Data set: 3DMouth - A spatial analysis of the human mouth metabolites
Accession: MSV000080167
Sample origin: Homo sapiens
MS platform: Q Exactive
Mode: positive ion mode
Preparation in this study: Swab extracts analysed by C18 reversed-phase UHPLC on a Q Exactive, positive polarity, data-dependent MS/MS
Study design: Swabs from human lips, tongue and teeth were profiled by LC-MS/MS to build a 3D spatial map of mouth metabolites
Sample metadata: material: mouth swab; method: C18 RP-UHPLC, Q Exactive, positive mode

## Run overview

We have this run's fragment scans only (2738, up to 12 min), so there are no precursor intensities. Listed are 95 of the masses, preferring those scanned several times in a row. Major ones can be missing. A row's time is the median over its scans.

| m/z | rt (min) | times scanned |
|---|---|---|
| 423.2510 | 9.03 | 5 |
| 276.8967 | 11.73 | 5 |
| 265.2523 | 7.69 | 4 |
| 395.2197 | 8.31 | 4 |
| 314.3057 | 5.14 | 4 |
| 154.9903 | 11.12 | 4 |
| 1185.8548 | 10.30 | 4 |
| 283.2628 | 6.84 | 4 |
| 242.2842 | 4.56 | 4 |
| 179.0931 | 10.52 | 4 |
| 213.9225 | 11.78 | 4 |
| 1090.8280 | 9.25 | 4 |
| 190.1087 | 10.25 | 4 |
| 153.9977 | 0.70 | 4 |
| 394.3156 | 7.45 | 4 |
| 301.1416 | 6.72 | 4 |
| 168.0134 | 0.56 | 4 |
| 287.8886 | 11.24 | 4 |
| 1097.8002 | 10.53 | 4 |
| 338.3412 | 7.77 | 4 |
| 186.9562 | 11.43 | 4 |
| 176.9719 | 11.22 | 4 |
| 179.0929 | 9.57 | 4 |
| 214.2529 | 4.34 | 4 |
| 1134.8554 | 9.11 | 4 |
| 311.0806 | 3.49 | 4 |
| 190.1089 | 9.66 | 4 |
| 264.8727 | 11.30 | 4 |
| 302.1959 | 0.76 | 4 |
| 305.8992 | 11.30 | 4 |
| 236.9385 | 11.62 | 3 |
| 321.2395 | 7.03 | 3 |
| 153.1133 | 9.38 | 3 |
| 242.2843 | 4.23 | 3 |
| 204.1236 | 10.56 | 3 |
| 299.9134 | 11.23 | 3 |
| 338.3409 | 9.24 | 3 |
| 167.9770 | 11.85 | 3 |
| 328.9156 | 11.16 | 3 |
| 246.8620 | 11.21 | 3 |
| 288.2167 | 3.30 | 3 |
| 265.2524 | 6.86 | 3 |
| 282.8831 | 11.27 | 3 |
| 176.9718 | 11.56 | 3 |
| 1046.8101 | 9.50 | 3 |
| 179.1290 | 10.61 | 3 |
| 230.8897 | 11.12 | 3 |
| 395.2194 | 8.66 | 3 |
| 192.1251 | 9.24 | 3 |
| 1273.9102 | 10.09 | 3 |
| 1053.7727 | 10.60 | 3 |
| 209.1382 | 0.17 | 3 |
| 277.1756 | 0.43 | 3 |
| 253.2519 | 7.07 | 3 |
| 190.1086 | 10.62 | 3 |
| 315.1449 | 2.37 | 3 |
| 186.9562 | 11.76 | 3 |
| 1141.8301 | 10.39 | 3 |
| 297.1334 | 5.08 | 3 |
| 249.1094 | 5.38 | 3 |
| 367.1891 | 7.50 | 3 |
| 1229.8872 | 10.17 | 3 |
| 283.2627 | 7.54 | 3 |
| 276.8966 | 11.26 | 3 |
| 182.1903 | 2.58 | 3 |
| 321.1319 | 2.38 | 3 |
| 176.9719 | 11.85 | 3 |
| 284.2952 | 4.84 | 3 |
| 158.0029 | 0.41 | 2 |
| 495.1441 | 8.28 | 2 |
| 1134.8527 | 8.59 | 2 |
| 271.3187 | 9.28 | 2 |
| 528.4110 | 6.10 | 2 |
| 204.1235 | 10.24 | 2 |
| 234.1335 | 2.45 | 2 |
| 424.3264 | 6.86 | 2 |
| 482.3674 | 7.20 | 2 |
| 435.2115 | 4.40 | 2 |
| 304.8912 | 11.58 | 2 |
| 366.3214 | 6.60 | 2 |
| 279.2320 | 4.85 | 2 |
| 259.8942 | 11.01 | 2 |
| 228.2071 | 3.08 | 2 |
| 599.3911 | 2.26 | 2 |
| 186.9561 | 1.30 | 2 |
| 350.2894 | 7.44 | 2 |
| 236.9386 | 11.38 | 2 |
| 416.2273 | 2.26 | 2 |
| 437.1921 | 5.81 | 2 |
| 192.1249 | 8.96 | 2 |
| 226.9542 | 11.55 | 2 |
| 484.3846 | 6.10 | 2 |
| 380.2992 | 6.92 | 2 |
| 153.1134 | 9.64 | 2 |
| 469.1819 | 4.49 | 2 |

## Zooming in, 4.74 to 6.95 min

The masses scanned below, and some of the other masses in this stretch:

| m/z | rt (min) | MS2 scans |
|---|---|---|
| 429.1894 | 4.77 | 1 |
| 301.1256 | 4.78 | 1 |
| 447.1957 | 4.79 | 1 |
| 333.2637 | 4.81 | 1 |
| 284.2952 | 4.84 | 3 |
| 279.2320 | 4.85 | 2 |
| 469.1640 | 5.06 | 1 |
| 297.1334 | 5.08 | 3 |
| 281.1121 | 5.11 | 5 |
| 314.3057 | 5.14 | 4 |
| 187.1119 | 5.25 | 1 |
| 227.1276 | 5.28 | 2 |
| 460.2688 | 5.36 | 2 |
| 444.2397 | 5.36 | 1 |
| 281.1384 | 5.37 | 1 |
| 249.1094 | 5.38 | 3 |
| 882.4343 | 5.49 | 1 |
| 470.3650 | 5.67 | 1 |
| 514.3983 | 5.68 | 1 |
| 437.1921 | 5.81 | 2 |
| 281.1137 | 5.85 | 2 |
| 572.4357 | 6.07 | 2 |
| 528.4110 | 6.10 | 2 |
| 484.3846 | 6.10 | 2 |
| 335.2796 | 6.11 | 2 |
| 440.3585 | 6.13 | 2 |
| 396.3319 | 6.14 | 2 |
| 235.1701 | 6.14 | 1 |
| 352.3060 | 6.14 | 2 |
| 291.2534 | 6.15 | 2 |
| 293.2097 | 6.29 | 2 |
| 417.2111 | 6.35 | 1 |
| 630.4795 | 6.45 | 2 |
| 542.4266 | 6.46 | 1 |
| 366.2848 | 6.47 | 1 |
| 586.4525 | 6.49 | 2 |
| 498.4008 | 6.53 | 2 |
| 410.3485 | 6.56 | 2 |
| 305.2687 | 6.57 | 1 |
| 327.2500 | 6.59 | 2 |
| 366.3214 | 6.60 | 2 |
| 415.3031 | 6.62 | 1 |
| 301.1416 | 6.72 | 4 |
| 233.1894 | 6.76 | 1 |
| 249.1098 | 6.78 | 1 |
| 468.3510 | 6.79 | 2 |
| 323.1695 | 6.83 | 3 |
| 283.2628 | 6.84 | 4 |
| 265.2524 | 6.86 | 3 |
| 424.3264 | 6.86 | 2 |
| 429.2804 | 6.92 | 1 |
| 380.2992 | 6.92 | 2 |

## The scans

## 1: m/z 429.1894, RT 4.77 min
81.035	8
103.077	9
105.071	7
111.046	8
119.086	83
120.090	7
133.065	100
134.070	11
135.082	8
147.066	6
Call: Fragments with one fitting formula: 135.082 C9H11O+, 119.086 C9H11+.

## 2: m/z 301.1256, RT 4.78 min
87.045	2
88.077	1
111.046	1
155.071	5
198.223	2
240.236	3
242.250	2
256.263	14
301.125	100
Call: Fragments with one fitting formula: 88.077 C4H10NO+, 87.045 C4H7O2+.

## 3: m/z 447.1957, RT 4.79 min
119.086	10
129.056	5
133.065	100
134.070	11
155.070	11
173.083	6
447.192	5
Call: Fragments with one fitting formula: 173.083 C9H9N4+, 119.086 C9H11+.

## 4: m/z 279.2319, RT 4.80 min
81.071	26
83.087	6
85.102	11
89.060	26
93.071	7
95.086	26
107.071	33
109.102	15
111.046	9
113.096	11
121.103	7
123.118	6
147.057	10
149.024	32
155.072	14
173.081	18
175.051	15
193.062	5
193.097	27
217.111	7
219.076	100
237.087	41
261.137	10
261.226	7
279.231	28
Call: Composition C18H31O2+; not identified further. This scan alone may not settle the call. Some main peaks are unassigned, so the spectrum may be mixed.

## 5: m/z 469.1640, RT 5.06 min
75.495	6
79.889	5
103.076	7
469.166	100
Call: Ion formula probably C24H30KO7+. Another ion of the same compound would help confirm this.

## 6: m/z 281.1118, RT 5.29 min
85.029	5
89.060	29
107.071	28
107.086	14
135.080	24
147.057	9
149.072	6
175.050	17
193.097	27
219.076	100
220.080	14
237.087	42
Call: Fragments with one fitting formula: 107.086 C8H11+, 107.071 C4H11O3+, 89.060 C4H9O2+. Commonly read as 89.060 (polyethylene glycol unit), though other structures fit.

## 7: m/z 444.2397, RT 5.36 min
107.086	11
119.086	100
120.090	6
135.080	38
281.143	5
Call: Fragments with one fitting formula: 119.086 C9H11+, 107.086 C8H11+.

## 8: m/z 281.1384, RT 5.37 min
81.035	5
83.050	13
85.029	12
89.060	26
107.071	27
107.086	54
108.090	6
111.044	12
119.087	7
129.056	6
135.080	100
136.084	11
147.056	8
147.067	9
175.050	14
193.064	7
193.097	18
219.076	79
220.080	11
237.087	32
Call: Ion formula probably C15H21O5+. This scan alone may not settle the call. Confidence 0.87.
Peak formulas, by exact mass:
  m/z 147.067 C6H11O4+ (loss of C9H10O)
  m/z 135.080 C9H11O+ (loss of C6H10O4)
  m/z 129.056 C6H9O3+ (loss of C9H12O2)
  m/z 111.044 C6H7O2+ (loss of C9H14O3)
  m/z 107.086 C8H11+ (loss of C7H10O5)
  m/z 107.071 C4H11O3+ (loss of C11H10O2)
  m/z 89.060 C4H9O2+ (loss of C11H12O3)
  m/z 85.029 C4H5O2+ (loss of C11H16O3)
  m/z 83.050 C5H7O+ (loss of C10H14O4)

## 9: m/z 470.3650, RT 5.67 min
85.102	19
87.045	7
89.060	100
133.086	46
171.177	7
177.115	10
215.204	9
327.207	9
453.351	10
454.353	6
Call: Fragments with one fitting formula: 89.060 C4H9O2+, 85.102 C6H13+. Commonly read as 89.060 (polyethylene glycol unit), though other structures fit.

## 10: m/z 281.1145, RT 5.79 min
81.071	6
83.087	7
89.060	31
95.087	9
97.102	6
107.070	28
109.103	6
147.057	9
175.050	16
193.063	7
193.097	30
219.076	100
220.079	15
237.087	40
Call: Fragments with one fitting formula: 107.070 C4H11O3+, 97.102 C7H13+, 89.060 C4H9O2+. Commonly read as 89.060 (polyethylene glycol unit), though other structures fit.

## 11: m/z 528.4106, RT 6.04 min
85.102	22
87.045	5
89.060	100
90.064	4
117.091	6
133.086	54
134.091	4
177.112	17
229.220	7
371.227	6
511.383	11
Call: Tentatively CCCCCCCCCCOCCOCCOCCOCCOCCOCCOCCOCCO or a related isomer (C26H54O9, [M+NH4]+). Confidence 0.50. Likely class: Organooxygen compounds. This scan alone may not settle the call.
Possible structures for C26H54O9 [M+NH4]+ (probability):
  CCCCCCCCCCOCCOCCOCCOCCOCCOCCOCCOCCO (38%)
  CC(C)CCCCCCCOCCOCCOCCOCCOCCOCCOCCOCCO (4%)
  none of these (58%)
Peak formulas, by exact mass:
  m/z 177.112 C8H17O4+
  m/z 133.086 C6H13O3+
  m/z 117.091 C6H13O2+
  m/z 89.060 C4H9O2+
  m/z 87.045 C4H7O2+
  m/z 85.102 C6H13+

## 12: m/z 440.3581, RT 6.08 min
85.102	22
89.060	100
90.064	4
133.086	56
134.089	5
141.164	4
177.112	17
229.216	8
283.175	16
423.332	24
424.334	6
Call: Mass differences fit NH3 to 423.332. Fragments with one fitting formula: 89.060 C4H9O2+, 85.102 C6H13+. Commonly read as 89.060 (polyethylene glycol unit), though other structures fit.

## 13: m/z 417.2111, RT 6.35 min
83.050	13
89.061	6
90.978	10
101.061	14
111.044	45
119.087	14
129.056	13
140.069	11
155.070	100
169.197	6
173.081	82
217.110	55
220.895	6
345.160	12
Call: Fragments with one fitting formula: 129.056 C6H9O3+, 119.087 C9H11+, 83.050 C5H7O+.

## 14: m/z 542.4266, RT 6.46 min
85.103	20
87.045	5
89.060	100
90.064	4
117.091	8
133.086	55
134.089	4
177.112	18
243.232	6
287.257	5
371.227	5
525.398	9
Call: Ion C27H60NO9+, likely [M+NH4]+ of C27H56O9; structure open. Confidence 0.89. Likely class: Organooxygen compounds. This scan alone may not settle the call.
Possible structures for C27H56O9 [M+NH4]+ (probability):
  CCCCCCCCCCCOCCOCCOCCOCCOCCOCCOCCOCCO (42%)
  none of these (58%)
Peak formulas, by exact mass:
  m/z 177.112 C8H17O4+
  m/z 133.086 C6H13O3+
  m/z 117.091 C6H13O2+
  m/z 89.060 C4H9O2+
  m/z 87.045 C4H7O2+
  m/z 85.103 C6H13+

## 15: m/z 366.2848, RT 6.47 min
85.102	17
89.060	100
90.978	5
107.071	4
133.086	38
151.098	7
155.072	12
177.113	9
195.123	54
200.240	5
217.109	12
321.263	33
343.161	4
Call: Mass differences fit CH3NO to 321.263. Fragments with one fitting formula: 89.060 C4H9O2+. Commonly read as 89.060 (polyethylene glycol unit), though other structures fit.

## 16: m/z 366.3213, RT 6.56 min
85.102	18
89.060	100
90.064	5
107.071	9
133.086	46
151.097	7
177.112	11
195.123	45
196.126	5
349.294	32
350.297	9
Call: Mass differences fit NH3 to 349.294. Fragments with one fitting formula: 107.071 C4H11O3+, 89.060 C4H9O2+, 85.102 C6H13+. Commonly read as 89.060 (polyethylene glycol unit), though other structures fit.

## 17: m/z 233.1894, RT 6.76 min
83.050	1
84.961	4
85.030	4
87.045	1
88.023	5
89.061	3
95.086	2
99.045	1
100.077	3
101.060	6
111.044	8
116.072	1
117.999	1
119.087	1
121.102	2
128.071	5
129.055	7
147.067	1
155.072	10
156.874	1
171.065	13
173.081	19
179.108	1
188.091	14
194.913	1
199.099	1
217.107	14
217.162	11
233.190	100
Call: Fragments with one fitting formula: 121.102 C9H13+, 119.087 C9H11+, 95.086 C7H11+.

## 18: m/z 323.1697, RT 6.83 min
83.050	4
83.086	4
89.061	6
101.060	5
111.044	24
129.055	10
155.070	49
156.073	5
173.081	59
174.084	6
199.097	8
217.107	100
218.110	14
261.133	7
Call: Fragments with one fitting formula: 111.044 C6H7O2+, 101.060 C5H9O2+.

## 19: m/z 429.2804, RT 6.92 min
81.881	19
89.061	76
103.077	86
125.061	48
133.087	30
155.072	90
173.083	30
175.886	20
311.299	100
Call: Fragments with one fitting formula: 133.087 C6H13O3+, 125.061 C7H9O2+. Commonly read as 133.087 (polyethylene glycol unit), though other structures fit.

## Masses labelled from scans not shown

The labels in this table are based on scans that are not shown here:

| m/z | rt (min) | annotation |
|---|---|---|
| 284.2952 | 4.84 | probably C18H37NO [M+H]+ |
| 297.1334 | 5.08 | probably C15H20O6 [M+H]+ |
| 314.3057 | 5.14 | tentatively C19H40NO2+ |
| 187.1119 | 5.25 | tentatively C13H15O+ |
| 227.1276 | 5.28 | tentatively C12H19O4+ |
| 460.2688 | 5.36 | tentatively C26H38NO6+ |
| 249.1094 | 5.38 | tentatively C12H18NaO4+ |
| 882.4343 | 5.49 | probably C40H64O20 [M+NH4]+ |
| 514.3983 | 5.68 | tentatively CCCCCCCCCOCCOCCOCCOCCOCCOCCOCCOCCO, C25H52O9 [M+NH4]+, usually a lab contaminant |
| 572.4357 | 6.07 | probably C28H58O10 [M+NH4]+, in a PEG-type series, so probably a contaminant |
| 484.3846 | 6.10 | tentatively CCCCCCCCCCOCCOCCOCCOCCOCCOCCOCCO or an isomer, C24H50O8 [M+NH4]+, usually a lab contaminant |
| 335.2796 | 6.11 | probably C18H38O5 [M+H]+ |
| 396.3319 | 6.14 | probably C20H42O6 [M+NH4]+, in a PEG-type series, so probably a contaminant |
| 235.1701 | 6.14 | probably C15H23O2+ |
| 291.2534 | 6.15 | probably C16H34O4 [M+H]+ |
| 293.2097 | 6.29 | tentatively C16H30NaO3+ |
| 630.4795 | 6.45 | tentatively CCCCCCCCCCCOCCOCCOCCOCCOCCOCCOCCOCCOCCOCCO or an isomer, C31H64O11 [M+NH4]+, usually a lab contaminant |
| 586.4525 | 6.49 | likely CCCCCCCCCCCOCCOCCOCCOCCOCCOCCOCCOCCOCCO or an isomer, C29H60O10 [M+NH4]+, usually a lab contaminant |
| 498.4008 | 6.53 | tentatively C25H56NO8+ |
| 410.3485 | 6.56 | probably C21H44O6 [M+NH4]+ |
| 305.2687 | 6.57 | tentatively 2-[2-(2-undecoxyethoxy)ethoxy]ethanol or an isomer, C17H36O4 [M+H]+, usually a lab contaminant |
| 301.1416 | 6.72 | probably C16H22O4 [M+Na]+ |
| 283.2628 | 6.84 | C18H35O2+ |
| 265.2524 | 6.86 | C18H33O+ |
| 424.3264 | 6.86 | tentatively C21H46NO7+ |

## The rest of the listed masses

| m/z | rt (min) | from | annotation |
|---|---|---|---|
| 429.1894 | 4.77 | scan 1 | unknown |
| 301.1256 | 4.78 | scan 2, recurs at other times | unknown (perhaps background, or a peak's tail) |
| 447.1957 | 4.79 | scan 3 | unknown |
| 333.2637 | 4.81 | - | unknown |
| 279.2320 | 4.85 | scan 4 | probably C18H31O2+ (the spectrum may be mixed) |
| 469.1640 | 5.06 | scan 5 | tentatively C24H30KO7+ |
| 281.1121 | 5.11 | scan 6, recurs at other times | unknown (perhaps background, or a peak's tail) |
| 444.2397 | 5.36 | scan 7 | unknown |
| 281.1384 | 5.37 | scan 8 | tentatively C15H21O5+ |
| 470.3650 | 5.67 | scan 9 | unknown |
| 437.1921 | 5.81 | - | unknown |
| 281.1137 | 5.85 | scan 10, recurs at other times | unknown (perhaps background, or a peak's tail) |
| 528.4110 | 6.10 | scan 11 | tentatively CCCCCCCCCCOCCOCCOCCOCCOCCOCCOCCOCCO or an isomer, C26H54O9 [M+NH4]+, usually a lab contaminant |
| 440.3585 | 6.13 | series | probably a PEG-type polymer or detergent, one of a series 44.026 Da apart in neutral mass |
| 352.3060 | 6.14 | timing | probably [M+NH4]+ of the molecule that gives 335.2796 (C18H38O5) |
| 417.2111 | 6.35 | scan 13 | unknown |
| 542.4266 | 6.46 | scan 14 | probably C27H56O9 [M+NH4]+ |
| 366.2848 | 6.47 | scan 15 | unknown |
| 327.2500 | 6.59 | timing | probably [M+Na]+ of the molecule that gives 305.2687 (tentatively 2-[2-(2-undecoxyethoxy)ethoxy]ethanol or an isomer), usually a lab contaminant |
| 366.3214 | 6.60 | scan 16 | unknown |
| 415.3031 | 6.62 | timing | probably [M+Na]+ of the molecule that gives 410.3485 (C21H44O6) |
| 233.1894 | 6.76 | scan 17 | unknown |
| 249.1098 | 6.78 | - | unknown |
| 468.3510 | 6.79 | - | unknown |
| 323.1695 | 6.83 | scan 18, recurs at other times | unknown (perhaps background, or a peak's tail) |
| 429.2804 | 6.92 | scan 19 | unknown |
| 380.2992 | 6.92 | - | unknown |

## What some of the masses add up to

- At 6.11 min, 2 masses probably come from one molecule, C18H38O5: 335.2796 [M+H]+ and 352.3060 [M+NH4]+.
- At 6.56 min, 2 masses probably come from one molecule, C21H44O6: 410.3485 [M+NH4]+ and 415.3031 [M+Na]+.
- At 6.57 min, 2 masses probably come from one molecule, tentatively 2-[2-(2-undecoxyethoxy)ethoxy]ethanol or an isomer (C17H36O4), usually a lab contaminant: 305.2687 [M+H]+ and 327.2500 [M+Na]+.